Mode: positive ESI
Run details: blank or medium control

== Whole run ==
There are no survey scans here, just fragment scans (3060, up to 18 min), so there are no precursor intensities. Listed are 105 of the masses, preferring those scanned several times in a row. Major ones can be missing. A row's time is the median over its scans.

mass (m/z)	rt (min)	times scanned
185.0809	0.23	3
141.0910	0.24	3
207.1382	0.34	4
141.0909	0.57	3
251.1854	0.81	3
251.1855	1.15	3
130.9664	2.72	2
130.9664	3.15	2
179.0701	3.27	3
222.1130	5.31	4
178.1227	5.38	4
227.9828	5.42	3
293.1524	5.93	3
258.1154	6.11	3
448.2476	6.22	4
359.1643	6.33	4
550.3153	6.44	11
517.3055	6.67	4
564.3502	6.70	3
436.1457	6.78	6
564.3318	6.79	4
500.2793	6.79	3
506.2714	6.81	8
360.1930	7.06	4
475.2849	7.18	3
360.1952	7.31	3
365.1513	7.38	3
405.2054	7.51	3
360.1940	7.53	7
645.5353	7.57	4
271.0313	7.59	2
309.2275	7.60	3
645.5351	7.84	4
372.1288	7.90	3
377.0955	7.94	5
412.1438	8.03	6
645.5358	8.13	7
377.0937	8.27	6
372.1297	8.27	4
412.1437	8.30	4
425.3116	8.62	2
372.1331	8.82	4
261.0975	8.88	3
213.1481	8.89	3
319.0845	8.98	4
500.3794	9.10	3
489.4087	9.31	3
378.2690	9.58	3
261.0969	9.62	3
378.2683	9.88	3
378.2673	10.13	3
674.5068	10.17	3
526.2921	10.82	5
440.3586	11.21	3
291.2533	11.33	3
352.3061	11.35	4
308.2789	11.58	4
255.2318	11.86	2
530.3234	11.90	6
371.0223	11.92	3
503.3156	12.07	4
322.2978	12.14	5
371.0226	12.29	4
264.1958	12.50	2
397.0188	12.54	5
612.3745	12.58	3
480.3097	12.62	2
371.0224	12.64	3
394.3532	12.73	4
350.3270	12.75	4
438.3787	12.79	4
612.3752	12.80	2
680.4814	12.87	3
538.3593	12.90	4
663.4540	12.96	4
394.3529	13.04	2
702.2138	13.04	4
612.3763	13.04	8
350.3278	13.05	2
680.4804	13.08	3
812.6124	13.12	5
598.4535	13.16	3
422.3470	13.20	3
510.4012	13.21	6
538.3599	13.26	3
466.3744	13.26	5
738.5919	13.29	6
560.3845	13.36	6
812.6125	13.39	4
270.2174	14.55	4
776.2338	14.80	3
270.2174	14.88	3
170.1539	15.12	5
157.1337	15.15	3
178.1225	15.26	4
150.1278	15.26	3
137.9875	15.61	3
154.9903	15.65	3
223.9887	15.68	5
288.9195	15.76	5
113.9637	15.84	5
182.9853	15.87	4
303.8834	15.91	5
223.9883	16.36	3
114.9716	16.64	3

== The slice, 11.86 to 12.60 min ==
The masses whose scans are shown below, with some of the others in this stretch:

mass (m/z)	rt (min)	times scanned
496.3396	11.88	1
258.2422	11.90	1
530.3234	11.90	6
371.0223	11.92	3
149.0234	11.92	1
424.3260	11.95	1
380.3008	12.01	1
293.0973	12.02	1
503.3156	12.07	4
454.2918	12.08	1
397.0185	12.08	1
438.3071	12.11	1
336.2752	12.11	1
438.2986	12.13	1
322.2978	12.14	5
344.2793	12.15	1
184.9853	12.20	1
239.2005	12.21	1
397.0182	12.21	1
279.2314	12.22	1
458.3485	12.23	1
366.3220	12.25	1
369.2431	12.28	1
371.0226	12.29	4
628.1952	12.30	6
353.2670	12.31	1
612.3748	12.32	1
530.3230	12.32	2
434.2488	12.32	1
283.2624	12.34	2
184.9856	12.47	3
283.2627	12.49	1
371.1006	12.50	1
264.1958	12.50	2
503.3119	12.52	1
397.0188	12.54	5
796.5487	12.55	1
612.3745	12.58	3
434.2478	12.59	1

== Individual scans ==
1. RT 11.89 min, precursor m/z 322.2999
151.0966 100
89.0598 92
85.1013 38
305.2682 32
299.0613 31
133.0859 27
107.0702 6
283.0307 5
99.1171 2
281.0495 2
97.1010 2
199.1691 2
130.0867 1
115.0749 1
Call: Small ions: 107.0702 C4H11O3+, 89.0598 C4H9O2+, 85.1013 C6H13+. Often a marker: 89.0598 (polyethylene glycol unit); isomers are possible. No formula scored well. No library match.

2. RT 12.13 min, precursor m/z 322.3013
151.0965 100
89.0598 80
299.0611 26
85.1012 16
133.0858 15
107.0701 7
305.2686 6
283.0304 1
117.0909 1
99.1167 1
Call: Small ions: 107.0701 C4H11O3+, 89.0598 C4H9O2+, 85.1012 C6H13+. Often a marker: 89.0598 (polyethylene glycol unit); isomers are possible. No formula scored well. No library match.

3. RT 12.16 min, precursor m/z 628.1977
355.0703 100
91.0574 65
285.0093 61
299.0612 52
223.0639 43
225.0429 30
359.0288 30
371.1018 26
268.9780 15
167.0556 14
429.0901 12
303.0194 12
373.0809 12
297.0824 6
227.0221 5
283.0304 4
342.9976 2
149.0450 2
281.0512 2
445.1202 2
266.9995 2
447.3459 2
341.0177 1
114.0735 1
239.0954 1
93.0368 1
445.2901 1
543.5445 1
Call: Reads as siloxane background ion. Confidence 0.95.

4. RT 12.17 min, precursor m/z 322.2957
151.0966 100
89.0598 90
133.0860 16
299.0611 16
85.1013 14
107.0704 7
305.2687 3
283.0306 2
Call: Tentatively 2-[2-(2-undecoxyethoxy)ethoxy]ethanol, CCCCCCCCCCCOCCOCCOCCO or a related isomer (C17H36O4, [M+NH4]+). Confidence 0.69. Likely class: Organooxygen compounds.
Peak assignments:
- m/z 85.1013 C6H13+
- m/z 107.0704 C4H11O3+
- m/z 151.0966 C6H15O4+ (C11H25N lost)

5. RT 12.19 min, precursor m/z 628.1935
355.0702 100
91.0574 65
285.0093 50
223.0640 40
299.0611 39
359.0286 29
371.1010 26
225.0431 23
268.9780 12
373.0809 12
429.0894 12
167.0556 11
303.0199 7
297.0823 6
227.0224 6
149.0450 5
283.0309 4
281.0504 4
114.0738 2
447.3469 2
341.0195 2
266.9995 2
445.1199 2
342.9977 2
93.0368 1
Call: Reads as siloxane background ion. Confidence 0.95.

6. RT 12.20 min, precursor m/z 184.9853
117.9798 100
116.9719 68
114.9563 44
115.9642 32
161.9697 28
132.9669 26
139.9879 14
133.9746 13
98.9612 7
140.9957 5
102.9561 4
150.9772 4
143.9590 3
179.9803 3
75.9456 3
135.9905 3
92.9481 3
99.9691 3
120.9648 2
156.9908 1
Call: Reads as inorganic or metal-containing ion. Confidence 0.80.

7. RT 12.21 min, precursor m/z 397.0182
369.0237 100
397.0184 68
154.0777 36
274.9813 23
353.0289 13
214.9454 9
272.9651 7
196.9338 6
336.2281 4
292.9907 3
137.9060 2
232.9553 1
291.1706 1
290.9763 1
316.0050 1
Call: Precursor loses CO to 369.0237, CO2 to 353.0289. No formula scored well. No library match.

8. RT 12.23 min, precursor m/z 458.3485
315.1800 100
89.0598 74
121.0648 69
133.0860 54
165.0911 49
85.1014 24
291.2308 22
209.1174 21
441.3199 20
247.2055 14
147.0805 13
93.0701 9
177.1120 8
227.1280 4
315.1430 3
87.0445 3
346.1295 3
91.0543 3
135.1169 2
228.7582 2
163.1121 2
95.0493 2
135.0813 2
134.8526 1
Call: C25H48NO6+; most likely C25H44O6 as [M+NH4]+. No structure assigned. Confidence 1.00. Likely class: Benzene and substituted derivatives.
Peak assignments:
- m/z 85.1014 C6H13+
- m/z 93.0701 C7H9+
- m/z 121.0648 C8H9O+
- m/z 147.0805 C10H11O+
- m/z 165.0911 C10H13O2+
- m/z 209.1174 C12H17O3+
- m/z 247.2055 C17H27O+
- m/z 315.1800 C16H27O6+ (C9H21N lost)
- m/z 441.3199 C25H45O6+ (NH3 lost)
Structure candidates for C25H44O6 [M+NH4]+, most likely first:
- CCCCCCC(C)(C)c1ccc(OCCOCCOCCOCCOCCO)cc1 (0.28)
- CCCCCCCCCc1ccc(OCCOCCOCCOCCOCCO)cc1 (0.14)
- none of these (0.58)

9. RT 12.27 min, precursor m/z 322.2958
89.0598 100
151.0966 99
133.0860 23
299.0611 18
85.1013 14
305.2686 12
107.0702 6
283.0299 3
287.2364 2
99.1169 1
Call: Tentatively 2-[2-(2-undecoxyethoxy)ethoxy]ethanol, CCCCCCCCCCCOCCOCCOCCO or a related isomer (C17H36O4, [M+NH4]+). Confidence 0.69. Likely class: Organooxygen compounds.
Peak assignments:
- m/z 85.1013 C6H13+
- m/z 107.0702 C4H11O3+
- m/z 151.0966 C6H15O4+ (C11H25N lost)
- m/z 305.2686 C17H37O4+ (NH3 lost)

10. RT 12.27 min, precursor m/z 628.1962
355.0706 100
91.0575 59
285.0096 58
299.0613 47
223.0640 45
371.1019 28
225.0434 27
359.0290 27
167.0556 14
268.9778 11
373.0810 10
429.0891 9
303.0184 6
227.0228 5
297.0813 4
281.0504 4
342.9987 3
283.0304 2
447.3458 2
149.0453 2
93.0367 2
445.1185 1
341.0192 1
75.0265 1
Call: Reads as siloxane background ion. Confidence 0.95.

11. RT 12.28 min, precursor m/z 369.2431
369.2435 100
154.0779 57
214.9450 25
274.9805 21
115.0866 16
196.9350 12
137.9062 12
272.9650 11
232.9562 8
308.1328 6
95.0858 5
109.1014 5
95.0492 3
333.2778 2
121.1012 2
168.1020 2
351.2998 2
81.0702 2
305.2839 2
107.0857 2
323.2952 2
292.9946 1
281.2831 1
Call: Best ion formula, uncertain: C22H34NaO3+. This ion alone may not settle the call.

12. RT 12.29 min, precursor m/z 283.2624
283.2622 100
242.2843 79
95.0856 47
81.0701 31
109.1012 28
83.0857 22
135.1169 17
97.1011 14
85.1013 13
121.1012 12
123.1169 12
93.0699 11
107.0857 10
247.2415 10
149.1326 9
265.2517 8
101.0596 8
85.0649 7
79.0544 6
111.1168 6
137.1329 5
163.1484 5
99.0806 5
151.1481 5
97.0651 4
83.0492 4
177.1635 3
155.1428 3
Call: Ion formula C18H35O2+; adduct and structure open. Confidence 1.00.
Peak assignments:
- m/z 79.0544 C6H7+
- m/z 81.0701 C6H9+
- m/z 83.0492 C5H7O+
- m/z 83.0857 C6H11+
- m/z 85.0649 C5H9O+ (C13H26O lost)
- m/z 85.1013 C6H13+ (C12H22O2 lost)
- m/z 93.0699 C7H9+
- m/z 95.0856 C7H11+ (C11H24O2 lost)
- m/z 97.0651 C6H9O+ (C12H26O lost)
- m/z 97.1011 C7H13+ (C11H22O2 lost)
- m/z 99.0806 C6H11O+ (C12H24O lost)
- m/z 101.0596 C5H9O2+ (C13H26 lost)
- m/z 107.0857 C8H11+
- m/z 109.1012 C8H13+ (C10H22O2 lost)
- m/z 111.1168 C8H15+ (C10H20O2 lost)
- m/z 121.1012 C9H13+
- m/z 123.1169 C9H15+ (C9H20O2 lost)
- m/z 135.1169 C10H15+
- m/z 137.1329 C10H17+ (C8H18O2 lost)
- m/z 149.1326 C11H17+
- m/z 151.1481 C11H19+ (C7H16O2 lost)
- m/z 247.2415 C18H31+ (2 H2O lost)
- m/z 265.2517 C18H33O+ (H2O lost)
- m/z 283.2622 C18H35O2+ (precursor)

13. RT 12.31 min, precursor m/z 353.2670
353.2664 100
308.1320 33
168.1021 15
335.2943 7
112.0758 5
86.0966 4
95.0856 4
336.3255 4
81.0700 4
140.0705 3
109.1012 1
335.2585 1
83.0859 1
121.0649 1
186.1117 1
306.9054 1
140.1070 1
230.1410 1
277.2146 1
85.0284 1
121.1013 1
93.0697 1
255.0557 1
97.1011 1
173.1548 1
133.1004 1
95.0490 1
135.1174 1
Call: Small ions: 95.0856 C7H11+, 86.0966 C5H12N+, 81.0700 C6H9+. No formula scored well. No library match.

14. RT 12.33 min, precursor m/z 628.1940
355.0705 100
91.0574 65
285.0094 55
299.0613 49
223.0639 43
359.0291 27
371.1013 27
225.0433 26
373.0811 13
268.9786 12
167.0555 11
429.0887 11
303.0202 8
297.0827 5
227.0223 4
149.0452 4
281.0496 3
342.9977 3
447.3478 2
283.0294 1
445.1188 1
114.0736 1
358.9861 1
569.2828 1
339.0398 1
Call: Reads as siloxane background ion. Confidence 0.95.

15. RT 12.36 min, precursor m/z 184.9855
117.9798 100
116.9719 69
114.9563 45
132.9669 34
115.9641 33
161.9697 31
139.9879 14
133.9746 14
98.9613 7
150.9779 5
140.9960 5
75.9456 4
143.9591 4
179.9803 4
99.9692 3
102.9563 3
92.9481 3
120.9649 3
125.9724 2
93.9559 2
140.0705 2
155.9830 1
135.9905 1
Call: Reads as inorganic or metal-containing ion. Confidence 0.80.

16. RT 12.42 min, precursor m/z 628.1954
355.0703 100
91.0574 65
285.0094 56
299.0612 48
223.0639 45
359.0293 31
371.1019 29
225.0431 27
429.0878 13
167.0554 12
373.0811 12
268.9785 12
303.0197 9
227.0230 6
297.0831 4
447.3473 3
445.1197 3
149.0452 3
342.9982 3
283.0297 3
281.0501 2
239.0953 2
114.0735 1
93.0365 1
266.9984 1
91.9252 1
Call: Reads as siloxane background ion. Confidence 0.95.

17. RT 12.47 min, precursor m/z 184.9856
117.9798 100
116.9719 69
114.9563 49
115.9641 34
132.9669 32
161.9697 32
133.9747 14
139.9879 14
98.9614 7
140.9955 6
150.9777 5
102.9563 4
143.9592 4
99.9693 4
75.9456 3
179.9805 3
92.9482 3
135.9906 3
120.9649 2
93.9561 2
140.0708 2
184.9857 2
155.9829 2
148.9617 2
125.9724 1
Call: Reads as inorganic or metal-containing ion. Confidence 0.80.

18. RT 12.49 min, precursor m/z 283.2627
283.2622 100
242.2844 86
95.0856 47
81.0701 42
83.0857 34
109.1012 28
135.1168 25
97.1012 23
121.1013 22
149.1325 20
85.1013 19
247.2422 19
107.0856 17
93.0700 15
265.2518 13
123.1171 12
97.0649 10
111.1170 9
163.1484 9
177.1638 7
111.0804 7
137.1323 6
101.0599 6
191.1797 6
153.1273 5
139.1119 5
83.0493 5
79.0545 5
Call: Ion formula C18H35O2+; adduct and structure open. Confidence 1.00.
Peak assignments:
- m/z 79.0545 C6H7+
- m/z 81.0701 C6H9+
- m/z 83.0493 C5H7O+
- m/z 83.0857 C6H11+
- m/z 85.1013 C6H13+ (C12H22O2 lost)
- m/z 93.0700 C7H9+
- m/z 95.0856 C7H11+ (C11H24O2 lost)
- m/z 97.0649 C6H9O+ (C12H26O lost)
- m/z 97.1012 C7H13+ (C11H22O2 lost)
- m/z 101.0599 C5H9O2+ (C13H26 lost)
- m/z 107.0856 C8H11+
- m/z 109.1012 C8H13+ (C10H22O2 lost)
- m/z 111.0804 C7H11O+ (C11H24O lost)
- m/z 111.1170 C8H15+ (C10H20O2 lost)
- m/z 121.1013 C9H13+
- m/z 123.1171 C9H15+ (C9H20O2 lost)
- m/z 135.1168 C10H15+
- m/z 137.1323 C10H17+ (C8H18O2 lost)
- m/z 139.1119 C9H15O+ (C9H20O lost)
- m/z 149.1325 C11H17+
- m/z 153.1273 C10H17O+ (C8H18O lost)
- m/z 247.2422 C18H31+ (2 H2O lost)
- m/z 265.2518 C18H33O+ (H2O lost)
- m/z 283.2622 C18H35O2+ (precursor)

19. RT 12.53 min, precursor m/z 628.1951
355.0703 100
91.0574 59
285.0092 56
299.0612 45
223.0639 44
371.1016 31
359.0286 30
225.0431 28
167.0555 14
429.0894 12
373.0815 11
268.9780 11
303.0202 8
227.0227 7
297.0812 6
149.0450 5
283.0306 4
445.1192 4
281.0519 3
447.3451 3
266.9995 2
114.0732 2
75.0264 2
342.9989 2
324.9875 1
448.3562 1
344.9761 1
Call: Reads as siloxane background ion. Confidence 0.95.

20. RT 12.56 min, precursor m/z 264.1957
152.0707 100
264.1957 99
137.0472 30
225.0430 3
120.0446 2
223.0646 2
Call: Best ion formula, uncertain: C16H26NO2+. Confidence 0.67.
Peak assignments:
- m/z 152.0707 C8H10NO2+ (C8H16 lost)
- m/z 264.1957 C16H26NO2+ (precursor)

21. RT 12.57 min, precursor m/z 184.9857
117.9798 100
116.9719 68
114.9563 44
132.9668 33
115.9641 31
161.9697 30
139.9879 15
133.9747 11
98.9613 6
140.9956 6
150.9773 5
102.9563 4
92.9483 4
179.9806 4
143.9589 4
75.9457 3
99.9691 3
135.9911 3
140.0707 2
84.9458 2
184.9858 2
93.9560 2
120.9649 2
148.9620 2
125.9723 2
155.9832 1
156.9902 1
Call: Reads as inorganic or metal-containing ion. Confidence 0.80.

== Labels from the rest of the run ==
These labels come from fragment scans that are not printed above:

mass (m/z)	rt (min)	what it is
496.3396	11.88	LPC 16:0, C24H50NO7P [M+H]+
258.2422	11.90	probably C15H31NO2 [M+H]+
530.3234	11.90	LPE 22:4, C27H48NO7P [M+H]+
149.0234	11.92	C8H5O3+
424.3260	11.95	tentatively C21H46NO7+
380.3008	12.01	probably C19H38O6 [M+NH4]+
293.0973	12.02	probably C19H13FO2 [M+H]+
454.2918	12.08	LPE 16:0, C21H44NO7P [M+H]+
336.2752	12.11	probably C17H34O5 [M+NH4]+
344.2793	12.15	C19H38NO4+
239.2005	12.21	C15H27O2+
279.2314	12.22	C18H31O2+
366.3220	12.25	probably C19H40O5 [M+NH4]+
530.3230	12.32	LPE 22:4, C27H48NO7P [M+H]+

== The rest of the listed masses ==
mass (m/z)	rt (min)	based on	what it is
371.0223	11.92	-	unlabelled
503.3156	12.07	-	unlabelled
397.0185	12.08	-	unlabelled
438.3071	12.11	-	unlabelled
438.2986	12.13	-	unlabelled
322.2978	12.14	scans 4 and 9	tentatively 2-[2-(2-undecoxyethoxy)ethoxy]ethanol or an isomer, C17H36O4 [M+NH4]+, usually a lab contaminant
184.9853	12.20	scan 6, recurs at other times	probably an inorganic or metal-containing ion (perhaps background, or a peak's tail)
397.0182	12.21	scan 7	unlabelled
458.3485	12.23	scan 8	probably C25H44O6 [M+NH4]+
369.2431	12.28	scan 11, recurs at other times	tentatively C22H34NaO3+ (perhaps background, or a peak's tail)
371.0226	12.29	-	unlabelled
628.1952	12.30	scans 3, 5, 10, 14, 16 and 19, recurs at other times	probably a siloxane background ion (perhaps background, or a peak's tail)
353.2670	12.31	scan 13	unlabelled
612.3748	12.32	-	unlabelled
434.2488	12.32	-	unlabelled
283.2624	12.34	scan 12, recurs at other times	C18H35O2+ (perhaps background, or a peak's tail)
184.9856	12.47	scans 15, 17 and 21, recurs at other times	probably an inorganic or metal-containing ion (perhaps background, or a peak's tail)
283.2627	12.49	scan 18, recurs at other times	C18H35O2+ (perhaps background, or a peak's tail)
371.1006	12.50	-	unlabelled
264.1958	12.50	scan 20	tentatively C16H26NO2+
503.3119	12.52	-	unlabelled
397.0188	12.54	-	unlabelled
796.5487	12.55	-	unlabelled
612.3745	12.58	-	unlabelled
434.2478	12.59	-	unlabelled